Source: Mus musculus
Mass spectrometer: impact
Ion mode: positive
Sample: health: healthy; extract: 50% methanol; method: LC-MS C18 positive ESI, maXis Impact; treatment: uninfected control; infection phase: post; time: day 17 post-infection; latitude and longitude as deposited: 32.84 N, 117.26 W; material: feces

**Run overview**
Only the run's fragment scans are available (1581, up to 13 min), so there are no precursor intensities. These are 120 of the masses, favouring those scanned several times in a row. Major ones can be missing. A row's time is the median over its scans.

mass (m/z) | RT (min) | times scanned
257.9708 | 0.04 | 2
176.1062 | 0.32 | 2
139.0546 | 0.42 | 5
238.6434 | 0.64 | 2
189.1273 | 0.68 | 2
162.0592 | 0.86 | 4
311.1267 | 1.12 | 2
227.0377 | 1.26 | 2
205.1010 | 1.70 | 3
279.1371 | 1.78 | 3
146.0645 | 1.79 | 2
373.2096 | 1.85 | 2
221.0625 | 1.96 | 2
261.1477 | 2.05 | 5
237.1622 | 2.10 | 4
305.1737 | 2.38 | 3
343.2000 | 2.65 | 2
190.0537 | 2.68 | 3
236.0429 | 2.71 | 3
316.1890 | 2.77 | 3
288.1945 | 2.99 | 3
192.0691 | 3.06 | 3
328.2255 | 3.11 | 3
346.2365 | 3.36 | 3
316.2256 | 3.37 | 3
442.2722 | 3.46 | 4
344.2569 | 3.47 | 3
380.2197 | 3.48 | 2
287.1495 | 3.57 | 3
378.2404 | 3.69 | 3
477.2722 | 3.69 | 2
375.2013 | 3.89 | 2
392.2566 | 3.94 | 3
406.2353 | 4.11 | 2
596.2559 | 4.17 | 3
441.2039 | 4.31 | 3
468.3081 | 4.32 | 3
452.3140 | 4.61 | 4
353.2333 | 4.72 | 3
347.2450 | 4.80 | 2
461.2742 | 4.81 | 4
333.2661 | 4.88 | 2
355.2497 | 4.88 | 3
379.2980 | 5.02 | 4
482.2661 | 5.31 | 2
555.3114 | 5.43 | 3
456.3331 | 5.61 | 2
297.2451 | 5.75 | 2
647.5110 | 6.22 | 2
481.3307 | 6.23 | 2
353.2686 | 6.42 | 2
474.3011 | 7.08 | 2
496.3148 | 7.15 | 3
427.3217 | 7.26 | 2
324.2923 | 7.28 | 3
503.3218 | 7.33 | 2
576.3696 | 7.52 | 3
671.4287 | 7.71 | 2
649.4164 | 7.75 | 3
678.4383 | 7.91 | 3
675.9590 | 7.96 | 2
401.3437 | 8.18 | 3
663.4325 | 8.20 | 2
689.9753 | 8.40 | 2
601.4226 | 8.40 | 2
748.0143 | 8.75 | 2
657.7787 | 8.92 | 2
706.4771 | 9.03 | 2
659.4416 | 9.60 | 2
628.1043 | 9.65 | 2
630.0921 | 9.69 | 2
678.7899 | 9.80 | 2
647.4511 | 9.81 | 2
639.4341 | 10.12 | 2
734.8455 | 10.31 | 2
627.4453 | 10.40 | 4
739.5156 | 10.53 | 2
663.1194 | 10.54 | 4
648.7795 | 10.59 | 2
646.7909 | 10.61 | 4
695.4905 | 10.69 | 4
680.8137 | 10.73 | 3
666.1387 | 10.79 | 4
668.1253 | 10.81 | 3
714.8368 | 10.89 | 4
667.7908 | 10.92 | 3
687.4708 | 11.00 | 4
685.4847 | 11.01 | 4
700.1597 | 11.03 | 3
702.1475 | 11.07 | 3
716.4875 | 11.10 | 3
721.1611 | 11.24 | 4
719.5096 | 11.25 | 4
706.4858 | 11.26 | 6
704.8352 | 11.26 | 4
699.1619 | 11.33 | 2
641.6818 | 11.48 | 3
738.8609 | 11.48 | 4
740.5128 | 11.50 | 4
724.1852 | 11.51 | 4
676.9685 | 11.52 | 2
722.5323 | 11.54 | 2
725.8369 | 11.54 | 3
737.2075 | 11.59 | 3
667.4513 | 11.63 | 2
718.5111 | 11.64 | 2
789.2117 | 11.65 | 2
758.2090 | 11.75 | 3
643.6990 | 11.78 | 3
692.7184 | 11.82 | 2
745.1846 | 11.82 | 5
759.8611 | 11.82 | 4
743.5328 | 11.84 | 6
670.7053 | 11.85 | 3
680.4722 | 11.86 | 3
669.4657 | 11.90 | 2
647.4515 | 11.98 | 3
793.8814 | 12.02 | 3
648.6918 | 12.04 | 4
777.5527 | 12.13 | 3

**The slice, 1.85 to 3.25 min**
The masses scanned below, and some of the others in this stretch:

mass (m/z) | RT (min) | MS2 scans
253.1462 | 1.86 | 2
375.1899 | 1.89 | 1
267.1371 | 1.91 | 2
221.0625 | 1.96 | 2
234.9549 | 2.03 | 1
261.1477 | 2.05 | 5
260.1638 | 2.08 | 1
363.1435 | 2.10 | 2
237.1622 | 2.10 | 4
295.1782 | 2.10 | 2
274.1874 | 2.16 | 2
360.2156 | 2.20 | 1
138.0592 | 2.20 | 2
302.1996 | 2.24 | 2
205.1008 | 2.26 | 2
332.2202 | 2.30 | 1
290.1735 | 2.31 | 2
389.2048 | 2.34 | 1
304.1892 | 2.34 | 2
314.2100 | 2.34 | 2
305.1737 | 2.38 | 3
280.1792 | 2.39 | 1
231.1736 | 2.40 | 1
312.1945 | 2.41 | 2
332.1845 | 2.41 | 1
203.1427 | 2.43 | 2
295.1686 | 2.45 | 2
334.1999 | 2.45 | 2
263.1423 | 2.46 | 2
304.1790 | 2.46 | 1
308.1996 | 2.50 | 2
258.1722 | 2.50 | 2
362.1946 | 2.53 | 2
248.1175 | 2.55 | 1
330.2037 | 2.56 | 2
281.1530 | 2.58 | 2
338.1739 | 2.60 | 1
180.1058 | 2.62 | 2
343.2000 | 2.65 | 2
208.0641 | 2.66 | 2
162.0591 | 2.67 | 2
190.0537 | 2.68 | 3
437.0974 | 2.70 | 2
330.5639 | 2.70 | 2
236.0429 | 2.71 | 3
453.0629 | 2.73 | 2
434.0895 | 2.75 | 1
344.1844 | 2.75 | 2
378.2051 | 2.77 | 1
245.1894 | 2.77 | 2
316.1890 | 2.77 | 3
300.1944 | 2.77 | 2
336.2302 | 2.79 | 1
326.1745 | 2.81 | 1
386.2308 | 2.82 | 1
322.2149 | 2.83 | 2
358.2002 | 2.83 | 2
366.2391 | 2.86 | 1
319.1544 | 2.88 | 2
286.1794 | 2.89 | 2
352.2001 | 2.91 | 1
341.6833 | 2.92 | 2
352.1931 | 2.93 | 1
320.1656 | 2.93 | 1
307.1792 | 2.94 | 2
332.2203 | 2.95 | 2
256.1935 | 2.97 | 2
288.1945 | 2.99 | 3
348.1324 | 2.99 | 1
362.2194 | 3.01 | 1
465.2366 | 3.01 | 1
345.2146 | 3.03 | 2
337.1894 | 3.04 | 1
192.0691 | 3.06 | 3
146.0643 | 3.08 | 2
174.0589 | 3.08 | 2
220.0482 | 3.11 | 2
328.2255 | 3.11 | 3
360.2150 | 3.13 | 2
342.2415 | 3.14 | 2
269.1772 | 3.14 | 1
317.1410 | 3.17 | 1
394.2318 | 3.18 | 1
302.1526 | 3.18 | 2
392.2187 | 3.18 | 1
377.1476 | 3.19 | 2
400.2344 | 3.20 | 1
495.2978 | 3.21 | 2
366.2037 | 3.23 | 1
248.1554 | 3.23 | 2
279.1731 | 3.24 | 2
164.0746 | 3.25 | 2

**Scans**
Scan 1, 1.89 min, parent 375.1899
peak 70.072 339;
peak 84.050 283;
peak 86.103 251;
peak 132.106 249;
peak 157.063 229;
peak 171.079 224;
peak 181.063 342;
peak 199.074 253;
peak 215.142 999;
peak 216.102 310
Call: Ion formula probably C15H27N4O7+.
Annotated peaks: 157.063 C6H9N2O3+ | 171.079 C7H11N2O3+ | 181.063 C8H9N2O3+ (C7H18N2O4 lost) | 199.074 C8H11N2O4+ (C7H16N2O3 lost) | 215.142 C10H19N2O3+ (C5H8N2O4 lost) | 216.102 C13H14NO2+
Possible structures for C15H26N4O7 [M+H]+ (probability): 0.08 Asn-Glu-Ile, CCC(C)C(NC(=O)C(CCC(=O)O)NC(=O)C(N)CC(N)=O)C(=O)O | 0.04 Asn-Glu-Leu, CC(C)CC(NC(=O)C(CCC(=O)O)NC(=O)C(N)CC(N)=O)C(=O)O | 0.88 not listed

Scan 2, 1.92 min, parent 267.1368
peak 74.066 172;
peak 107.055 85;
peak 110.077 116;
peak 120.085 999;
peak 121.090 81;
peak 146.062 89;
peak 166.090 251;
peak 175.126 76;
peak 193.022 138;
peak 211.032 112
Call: Ion formula probably C13H19N2O4+. A better scan would help confirm this. Much of the strong signal is not assigned to this ion.

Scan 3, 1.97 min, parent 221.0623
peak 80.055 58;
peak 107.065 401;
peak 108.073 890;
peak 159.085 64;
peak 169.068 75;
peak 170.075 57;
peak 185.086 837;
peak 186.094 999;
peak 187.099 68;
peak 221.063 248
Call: Ion formula probably C9H15Cl2N2+. A better scan would help confirm this.
Annotated peaks: 170.075 C9H13ClN+ (H2ClN lost) | 185.086 C9H14ClN2+ (HCl lost) | 221.063 C9H15Cl2N2+ (precursor)

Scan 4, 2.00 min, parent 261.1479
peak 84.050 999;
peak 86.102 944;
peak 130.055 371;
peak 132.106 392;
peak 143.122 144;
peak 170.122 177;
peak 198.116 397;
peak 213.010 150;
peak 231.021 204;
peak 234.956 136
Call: Precursor loses C5H7NO3 to 132.106.

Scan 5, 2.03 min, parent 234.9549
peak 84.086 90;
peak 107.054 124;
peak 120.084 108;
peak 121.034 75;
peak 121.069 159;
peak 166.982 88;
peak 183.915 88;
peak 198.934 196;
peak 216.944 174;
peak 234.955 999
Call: Likely inorganic or metal-containing ion. A better scan would help confirm this.

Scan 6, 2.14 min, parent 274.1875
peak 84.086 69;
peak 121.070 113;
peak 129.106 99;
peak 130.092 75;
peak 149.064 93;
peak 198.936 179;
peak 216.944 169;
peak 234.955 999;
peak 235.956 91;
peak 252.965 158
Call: Likely inorganic or metal-containing ion. A better scan would help confirm this.

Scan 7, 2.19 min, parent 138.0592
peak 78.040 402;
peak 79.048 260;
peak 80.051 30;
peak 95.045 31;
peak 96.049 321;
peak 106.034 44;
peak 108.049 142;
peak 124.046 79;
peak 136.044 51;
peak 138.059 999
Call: Precursor loses CH2O to 108.049, CH4O to 106.034, C2H2O to 96.049.

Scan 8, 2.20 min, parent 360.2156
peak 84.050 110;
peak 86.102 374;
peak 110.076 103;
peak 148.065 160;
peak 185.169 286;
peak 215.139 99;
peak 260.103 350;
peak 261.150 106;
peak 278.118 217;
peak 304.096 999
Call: Ion formula C16H30N3O6+; adduct and structure open. A better scan would help confirm this. Much of the strong signal is not assigned to this ion.

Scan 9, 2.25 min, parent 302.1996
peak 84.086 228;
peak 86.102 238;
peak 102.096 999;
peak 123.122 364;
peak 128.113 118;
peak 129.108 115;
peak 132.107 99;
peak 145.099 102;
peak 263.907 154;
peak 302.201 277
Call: Ion formula probably C15H28NO5+. A better scan would help confirm this. Much of the strong signal is not assigned to this ion.

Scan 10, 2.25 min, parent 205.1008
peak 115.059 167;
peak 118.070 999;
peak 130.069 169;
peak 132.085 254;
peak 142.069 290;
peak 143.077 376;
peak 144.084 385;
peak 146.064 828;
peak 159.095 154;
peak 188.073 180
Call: Ion C11H13N2O2+, likely [M+H]+ of C11H12N2O2; structure open. Much of the strong signal is not assigned to this ion.

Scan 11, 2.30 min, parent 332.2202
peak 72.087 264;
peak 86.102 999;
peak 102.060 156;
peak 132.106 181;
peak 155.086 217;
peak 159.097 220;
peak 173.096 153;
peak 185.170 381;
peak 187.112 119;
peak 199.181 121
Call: Ion formula C15H30N3O5+; adduct and structure open. A better scan would help confirm this. Much of the strong signal is not assigned to this ion.

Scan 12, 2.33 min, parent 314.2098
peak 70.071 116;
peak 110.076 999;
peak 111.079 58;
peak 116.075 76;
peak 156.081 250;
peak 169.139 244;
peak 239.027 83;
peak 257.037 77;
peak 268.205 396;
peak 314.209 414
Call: Ion formula probably C15H28N3O4+. Much of the strong signal is not assigned to this ion.

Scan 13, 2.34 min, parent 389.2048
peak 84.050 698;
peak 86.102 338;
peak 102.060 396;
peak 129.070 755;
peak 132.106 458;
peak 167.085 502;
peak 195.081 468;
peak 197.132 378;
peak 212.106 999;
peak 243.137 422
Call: [M+H]+ of C16H28N4O7; a weak lead is Glu-Gln-Leu, CC(C)CC(NC(=O)C(CCC(N)=O)NC(=O)C(N)CCC(=O)O)C(=O)O or something close to it.
Annotated peaks: 129.070 C10H9+ | 167.085 C13H11+ | 195.081 C14H11O+ | 243.137 C11H19N2O4+ (C5H10N2O3 lost)
Possible structures for C16H28N4O7 [M+H]+ (probability): 0.23 Glu-Gln-Leu, CC(C)CC(NC(=O)C(CCC(N)=O)NC(=O)C(N)CCC(=O)O)C(=O)O | 0.06 Glu-Gln-Ile, CCC(C)C(NC(=O)C(CCC(N)=O)NC(=O)C(N)CCC(=O)O)C(=O)O | 0.03 Gln-Glu-Leu, CC(C)CC(NC(=O)C(CCC(=O)O)NC(=O)C(N)CCC(N)=O)C(=O)O | 0.68 not listed

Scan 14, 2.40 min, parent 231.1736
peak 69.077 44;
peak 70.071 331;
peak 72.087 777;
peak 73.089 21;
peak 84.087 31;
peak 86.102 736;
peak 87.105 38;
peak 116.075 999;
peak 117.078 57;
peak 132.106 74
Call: Ion formula probably C11H23N2O3+. A better scan would help confirm this. Much of the strong signal is not assigned to this ion.

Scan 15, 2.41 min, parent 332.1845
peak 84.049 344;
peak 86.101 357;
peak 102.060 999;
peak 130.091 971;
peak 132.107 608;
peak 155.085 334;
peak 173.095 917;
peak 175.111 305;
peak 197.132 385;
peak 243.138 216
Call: Ion C14H26N3O6+, likely [M+H]+ of C14H25N3O6; structure open. Much of the strong signal is not assigned to this ion.

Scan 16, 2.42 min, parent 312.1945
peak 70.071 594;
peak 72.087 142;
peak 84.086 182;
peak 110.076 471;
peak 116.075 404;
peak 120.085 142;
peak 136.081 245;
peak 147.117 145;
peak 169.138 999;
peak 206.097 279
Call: Not annotated.

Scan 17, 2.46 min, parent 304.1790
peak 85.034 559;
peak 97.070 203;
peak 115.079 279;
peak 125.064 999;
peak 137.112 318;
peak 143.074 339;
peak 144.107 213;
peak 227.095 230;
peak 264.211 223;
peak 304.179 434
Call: Ion formula C14H26NO6+; adduct and structure open. Much of the strong signal is not assigned to this ion.

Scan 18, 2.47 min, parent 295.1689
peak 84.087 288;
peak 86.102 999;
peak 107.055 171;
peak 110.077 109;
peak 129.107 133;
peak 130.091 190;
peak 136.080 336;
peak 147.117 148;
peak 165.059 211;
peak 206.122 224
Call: Ion formula probably C15H23N2O4+. A better scan would help confirm this. Much of the strong signal is not assigned to this ion.

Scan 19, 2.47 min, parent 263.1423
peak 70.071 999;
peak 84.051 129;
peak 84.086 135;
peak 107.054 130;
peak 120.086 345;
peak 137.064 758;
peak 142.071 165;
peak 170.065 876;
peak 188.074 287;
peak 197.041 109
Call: Ion formula probably C14H19N2O3+. This spectrum alone may not be enough to confirm it. Much of the strong signal is not assigned to this ion.

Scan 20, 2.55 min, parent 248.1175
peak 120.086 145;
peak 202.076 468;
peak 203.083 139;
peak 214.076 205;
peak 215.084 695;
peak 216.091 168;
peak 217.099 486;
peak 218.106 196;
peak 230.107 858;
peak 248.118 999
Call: Ranked ion formulas (unconfirmed): C10H19ClN3O2+ 0.12. Precursor loses H2O to 230.107, CH2O to 218.106, CH4O to 216.091, C2H6O to 202.076.

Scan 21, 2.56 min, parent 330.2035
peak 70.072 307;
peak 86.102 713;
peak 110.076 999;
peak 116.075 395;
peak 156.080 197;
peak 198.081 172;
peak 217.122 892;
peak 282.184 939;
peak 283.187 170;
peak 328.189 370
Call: Ion C15H28N3O5+, likely [M+H]+ of C15H27N3O5; structure open. Much of the strong signal is not assigned to this ion.

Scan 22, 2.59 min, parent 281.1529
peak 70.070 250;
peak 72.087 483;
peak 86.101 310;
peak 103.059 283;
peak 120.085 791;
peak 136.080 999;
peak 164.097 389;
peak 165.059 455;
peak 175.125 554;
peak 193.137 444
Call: Ion C14H21N2O4+, likely [M+H]+ of C14H20N2O4; structure open. Much of the strong signal is not assigned to this ion.

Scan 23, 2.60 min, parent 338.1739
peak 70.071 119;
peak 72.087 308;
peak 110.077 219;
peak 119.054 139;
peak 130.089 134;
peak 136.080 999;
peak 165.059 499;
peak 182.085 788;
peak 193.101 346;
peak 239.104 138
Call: Ion formula probably C16H24N3O5+. Much of the strong signal is not assigned to this ion.

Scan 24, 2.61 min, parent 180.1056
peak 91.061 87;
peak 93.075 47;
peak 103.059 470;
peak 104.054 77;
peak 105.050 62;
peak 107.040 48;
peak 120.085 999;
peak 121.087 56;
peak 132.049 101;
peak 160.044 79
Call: Ranked ion formulas (unconfirmed): C7H18NO2S+ 0.67. The first would be C7H17NO2S as [M+H]+. Assuming C7H18NO2S+: assigned ions: 132.049 C5H10NOS+, 120.085 C5H14NS+, 104.054 C4H10NS+, 103.059 C5H11S+. Precursor loses C2H4O2 to 120.085.

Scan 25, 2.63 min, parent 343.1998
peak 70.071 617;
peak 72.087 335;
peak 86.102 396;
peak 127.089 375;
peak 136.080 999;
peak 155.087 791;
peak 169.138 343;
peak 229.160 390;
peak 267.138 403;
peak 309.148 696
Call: Ion formula probably C15H27N4O5+. A better scan would help confirm this. Much of the strong signal is not assigned to this ion.

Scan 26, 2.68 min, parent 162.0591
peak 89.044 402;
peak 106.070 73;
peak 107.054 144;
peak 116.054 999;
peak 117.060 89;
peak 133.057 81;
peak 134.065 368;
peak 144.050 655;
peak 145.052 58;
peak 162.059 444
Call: Ion formula probably C6H12NO2S+. A better scan would help confirm this.
Annotated peaks: 89.044 C4H9S+ (C2H3NO2 lost) | 106.070 C4H12NS+ (C2O2 lost) | 107.054 C4H11OS+ (C2HNO lost) | 116.054 C5H10NS+ (CH2O2 lost) | 134.065 C5H12NOS+ (CO lost) | 144.050 C6H10NOS+ (H2O lost) | 162.059 C6H12NO2S+ (precursor)

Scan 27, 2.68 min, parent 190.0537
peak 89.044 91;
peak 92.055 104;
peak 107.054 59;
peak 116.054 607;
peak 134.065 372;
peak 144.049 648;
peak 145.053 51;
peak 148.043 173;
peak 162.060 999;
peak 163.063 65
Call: Likely metal adduct ion.

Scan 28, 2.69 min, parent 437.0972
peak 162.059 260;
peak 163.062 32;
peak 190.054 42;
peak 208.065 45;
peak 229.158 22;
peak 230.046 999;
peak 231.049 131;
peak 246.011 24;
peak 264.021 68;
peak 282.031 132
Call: Ion formula probably C20H18N2NaO8+.

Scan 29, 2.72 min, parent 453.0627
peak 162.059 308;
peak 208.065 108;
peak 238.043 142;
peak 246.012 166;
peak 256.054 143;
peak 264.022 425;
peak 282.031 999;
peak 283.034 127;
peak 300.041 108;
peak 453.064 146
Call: Ranked ion formulas (unconfirmed): C18H17N2O10S+ 0.20.

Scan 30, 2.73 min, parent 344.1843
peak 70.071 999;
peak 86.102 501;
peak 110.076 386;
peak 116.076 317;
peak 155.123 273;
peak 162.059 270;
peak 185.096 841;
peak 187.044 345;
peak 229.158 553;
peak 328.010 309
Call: No confident match or formula.

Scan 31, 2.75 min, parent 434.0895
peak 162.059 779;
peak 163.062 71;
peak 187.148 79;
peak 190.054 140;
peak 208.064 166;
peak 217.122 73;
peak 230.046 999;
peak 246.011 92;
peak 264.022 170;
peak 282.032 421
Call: Ranked ion formulas (unconfirmed): C15H20N3O10S+ 0.18.

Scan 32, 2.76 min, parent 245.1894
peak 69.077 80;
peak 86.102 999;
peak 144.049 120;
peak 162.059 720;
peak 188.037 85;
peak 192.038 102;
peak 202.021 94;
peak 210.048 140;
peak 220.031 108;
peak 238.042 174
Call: Ion formula probably C12H25N2O3+. A better scan would help confirm this. Much of the strong signal is not assigned to this ion.

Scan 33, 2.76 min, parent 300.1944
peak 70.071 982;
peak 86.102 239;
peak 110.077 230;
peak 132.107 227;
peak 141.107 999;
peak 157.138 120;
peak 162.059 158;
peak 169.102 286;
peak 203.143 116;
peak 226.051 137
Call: Ion formula C14H26N3O4+; adduct and structure open. A better scan would help confirm this. Much of the strong signal is not assigned to this ion.

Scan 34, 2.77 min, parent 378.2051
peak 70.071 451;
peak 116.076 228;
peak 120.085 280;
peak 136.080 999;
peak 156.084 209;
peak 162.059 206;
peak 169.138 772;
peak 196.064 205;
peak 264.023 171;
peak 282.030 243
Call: Ion formula probably C19H28N3O5+. Much of the strong signal is not assigned to this ion.

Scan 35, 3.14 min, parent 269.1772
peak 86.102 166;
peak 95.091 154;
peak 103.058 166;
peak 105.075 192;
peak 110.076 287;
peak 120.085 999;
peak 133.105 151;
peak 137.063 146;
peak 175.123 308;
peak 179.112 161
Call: Ion formula probably C15H25O4+. A better scan would help confirm this. Much of the strong signal is not assigned to this ion.

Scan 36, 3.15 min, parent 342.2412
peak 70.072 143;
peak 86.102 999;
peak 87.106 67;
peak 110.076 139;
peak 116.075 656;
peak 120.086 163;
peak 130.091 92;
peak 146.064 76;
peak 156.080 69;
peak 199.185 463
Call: Ion formula probably C17H32N3O4+. Much of the strong signal is not assigned to this ion.

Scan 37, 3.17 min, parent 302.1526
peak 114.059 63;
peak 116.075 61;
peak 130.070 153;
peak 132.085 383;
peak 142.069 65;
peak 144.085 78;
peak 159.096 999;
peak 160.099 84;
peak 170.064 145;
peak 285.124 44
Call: Ion formula probably C16H20N3O3+. A better scan would help confirm this. Much of the strong signal is not assigned to this ion.

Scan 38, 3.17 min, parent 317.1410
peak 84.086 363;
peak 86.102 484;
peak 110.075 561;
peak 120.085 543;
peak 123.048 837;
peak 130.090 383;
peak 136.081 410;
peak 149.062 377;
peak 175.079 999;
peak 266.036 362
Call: Ion formula probably C18H21O5+. A better scan would help confirm this. Much of the strong signal is not assigned to this ion.

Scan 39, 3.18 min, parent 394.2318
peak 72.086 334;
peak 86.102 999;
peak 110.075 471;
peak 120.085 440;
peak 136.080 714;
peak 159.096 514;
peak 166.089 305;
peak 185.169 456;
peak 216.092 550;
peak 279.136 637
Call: Ion formula probably C20H32N3O5+. A better scan would help confirm this.

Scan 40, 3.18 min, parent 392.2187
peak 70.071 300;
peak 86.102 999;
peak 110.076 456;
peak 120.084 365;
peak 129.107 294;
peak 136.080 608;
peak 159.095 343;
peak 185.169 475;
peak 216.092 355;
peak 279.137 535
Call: Ion formula probably C20H30N3O5+. A better scan would help confirm this. Much of the strong signal is not assigned to this ion.

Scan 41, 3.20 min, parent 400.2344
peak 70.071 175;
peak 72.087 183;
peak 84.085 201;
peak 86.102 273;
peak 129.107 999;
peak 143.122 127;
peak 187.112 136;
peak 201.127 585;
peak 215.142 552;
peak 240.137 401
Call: No confident match or formula.

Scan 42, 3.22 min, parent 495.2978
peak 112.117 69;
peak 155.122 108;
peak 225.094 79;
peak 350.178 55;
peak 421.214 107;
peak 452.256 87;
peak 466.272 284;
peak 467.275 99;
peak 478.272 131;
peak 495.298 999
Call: Ion C28H39N4O4+, likely [M+H]+ of C28H38N4O4; structure open.
Annotated peaks: 225.094 C15H13O2+ | 350.178 C22H24NO3+ (C6H15N3O lost) | 421.214 C25H29N2O4+ (C3H10N2 lost) | 452.256 C26H34N3O4+ (C2H5N lost) | 466.272 C27H36N3O4+ (CH3N lost) | 478.272 C28H36N3O4+ (NH3 lost) | 495.298 C28H39N4O4+ (precursor)
Possible structures for C28H38N4O4 [M+H]+ (probability): 0.17 O=C1CC2NCCCNCCCCN(CCCN1)C(=O)CCc1ccc(O)c(c1)Oc1ccc2cc1 (in silico) | 0.83 not listed

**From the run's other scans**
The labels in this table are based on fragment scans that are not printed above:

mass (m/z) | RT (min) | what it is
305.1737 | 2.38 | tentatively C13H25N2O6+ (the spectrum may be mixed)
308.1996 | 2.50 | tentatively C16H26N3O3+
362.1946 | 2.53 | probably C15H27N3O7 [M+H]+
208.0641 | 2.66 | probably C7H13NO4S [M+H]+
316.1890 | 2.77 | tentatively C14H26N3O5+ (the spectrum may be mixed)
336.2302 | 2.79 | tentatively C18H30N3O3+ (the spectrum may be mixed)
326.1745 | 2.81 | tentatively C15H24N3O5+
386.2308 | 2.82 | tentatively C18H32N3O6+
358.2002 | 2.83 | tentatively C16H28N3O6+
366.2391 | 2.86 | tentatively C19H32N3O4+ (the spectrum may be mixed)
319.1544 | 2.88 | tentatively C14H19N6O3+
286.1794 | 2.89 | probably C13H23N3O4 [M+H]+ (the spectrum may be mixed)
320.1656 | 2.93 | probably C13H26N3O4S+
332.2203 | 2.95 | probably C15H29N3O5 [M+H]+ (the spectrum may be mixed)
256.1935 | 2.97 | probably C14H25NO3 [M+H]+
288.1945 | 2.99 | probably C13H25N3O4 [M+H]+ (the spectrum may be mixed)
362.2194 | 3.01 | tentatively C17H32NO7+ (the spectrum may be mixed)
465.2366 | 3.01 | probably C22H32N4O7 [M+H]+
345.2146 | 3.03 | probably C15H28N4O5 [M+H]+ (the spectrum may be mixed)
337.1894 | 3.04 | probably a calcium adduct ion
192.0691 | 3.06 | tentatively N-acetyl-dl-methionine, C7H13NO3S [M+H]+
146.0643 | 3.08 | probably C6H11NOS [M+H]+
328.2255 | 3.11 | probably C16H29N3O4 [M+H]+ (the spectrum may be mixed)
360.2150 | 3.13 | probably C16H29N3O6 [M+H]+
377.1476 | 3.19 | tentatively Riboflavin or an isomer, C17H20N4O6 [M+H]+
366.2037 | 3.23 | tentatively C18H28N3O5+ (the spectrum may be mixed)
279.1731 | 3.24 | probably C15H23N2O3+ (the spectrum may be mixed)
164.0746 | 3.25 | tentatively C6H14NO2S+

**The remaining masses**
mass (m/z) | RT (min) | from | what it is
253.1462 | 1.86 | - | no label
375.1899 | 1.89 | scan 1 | tentatively C15H27N4O7+
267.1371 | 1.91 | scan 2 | tentatively C13H19N2O4+ (the spectrum may be mixed)
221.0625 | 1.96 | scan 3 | tentatively C9H15Cl2N2+
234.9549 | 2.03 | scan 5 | probably an inorganic or metal-containing ion
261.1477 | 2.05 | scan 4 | no label
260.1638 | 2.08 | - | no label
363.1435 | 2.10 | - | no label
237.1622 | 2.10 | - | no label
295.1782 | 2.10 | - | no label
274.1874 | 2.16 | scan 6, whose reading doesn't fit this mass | no label
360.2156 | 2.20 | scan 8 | probably C16H30N3O6+ (the spectrum may be mixed)
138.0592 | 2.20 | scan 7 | no label
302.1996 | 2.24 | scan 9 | tentatively C15H28NO5+ (the spectrum may be mixed)
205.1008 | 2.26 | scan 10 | probably C11H12N2O2 [M+H]+ (the spectrum may be mixed)
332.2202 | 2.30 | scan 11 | probably C15H30N3O5+ (the spectrum may be mixed)
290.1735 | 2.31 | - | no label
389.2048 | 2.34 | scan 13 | tentatively Glu-Gln-Leu or an isomer, C16H28N4O7 [M+H]+
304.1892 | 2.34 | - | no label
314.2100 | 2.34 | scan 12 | tentatively C15H28N3O4+ (the spectrum may be mixed)
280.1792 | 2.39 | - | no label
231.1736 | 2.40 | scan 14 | tentatively C11H23N2O3+ (the spectrum may be mixed)
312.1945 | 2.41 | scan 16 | no label
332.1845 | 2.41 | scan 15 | probably C14H25N3O6 [M+H]+ (the spectrum may be mixed)
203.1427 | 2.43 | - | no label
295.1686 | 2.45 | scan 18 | tentatively C15H23N2O4+ (the spectrum may be mixed)
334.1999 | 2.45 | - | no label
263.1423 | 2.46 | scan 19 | tentatively C14H19N2O3+ (the spectrum may be mixed)
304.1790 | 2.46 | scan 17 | probably C14H26NO6+ (the spectrum may be mixed)
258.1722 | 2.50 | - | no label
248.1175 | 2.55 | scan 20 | no label
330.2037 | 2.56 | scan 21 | probably C15H27N3O5 [M+H]+ (the spectrum may be mixed)
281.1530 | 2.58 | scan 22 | probably C14H20N2O4 [M+H]+ (the spectrum may be mixed)
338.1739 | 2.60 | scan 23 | tentatively C16H24N3O5+ (the spectrum may be mixed)
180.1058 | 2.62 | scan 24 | no label
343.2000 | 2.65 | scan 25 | tentatively C15H27N4O5+ (the spectrum may be mixed)
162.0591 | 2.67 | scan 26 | tentatively C6H12NO2S+
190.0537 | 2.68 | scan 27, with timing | probably [M+H-H2O]+ of the molecule that gives 208.0641 (C7H13NO4S)
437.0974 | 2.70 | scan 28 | tentatively C20H18N2NaO8+
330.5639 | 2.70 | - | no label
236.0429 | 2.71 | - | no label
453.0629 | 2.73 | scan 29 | no label
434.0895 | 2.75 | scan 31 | no label
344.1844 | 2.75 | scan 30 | no label
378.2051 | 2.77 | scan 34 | tentatively C19H28N3O5+ (the spectrum may be mixed)
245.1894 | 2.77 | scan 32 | tentatively C12H25N2O3+ (the spectrum may be mixed)
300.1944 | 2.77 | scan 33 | probably C14H26N3O4+ (the spectrum may be mixed)
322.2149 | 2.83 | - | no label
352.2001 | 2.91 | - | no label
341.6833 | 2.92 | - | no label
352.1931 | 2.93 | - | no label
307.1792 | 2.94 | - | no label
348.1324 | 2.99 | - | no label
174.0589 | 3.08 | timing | probably [M+H-H2O]+ of the molecule that gives 192.0691 (tentatively N-acetyl-dl-methionine)
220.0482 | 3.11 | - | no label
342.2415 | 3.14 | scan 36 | tentatively C17H32N3O4+ (the spectrum may be mixed)
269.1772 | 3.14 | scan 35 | tentatively C15H25O4+ (the spectrum may be mixed)
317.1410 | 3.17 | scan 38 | tentatively C18H21O5+ (the spectrum may be mixed)
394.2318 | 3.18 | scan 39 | tentatively C20H32N3O5+
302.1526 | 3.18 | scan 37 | tentatively C16H20N3O3+ (the spectrum may be mixed)
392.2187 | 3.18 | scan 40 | tentatively C20H30N3O5+ (the spectrum may be mixed)
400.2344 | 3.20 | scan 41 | no label
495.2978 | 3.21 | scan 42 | probably C28H38N4O4 [M+H]+
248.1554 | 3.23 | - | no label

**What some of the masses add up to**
- At 2.66 min, 2 masses probably come from one molecule, C7H13NO4S: 208.0641 [M+H]+ and 190.0537 [M+H-H2O]+.
- At 3.06 min, 2 masses probably come from one molecule, tentatively N-acetyl-dl-methionine (C7H13NO3S): 192.0691 [M+H]+ and 174.0589 [M+H-H2O]+.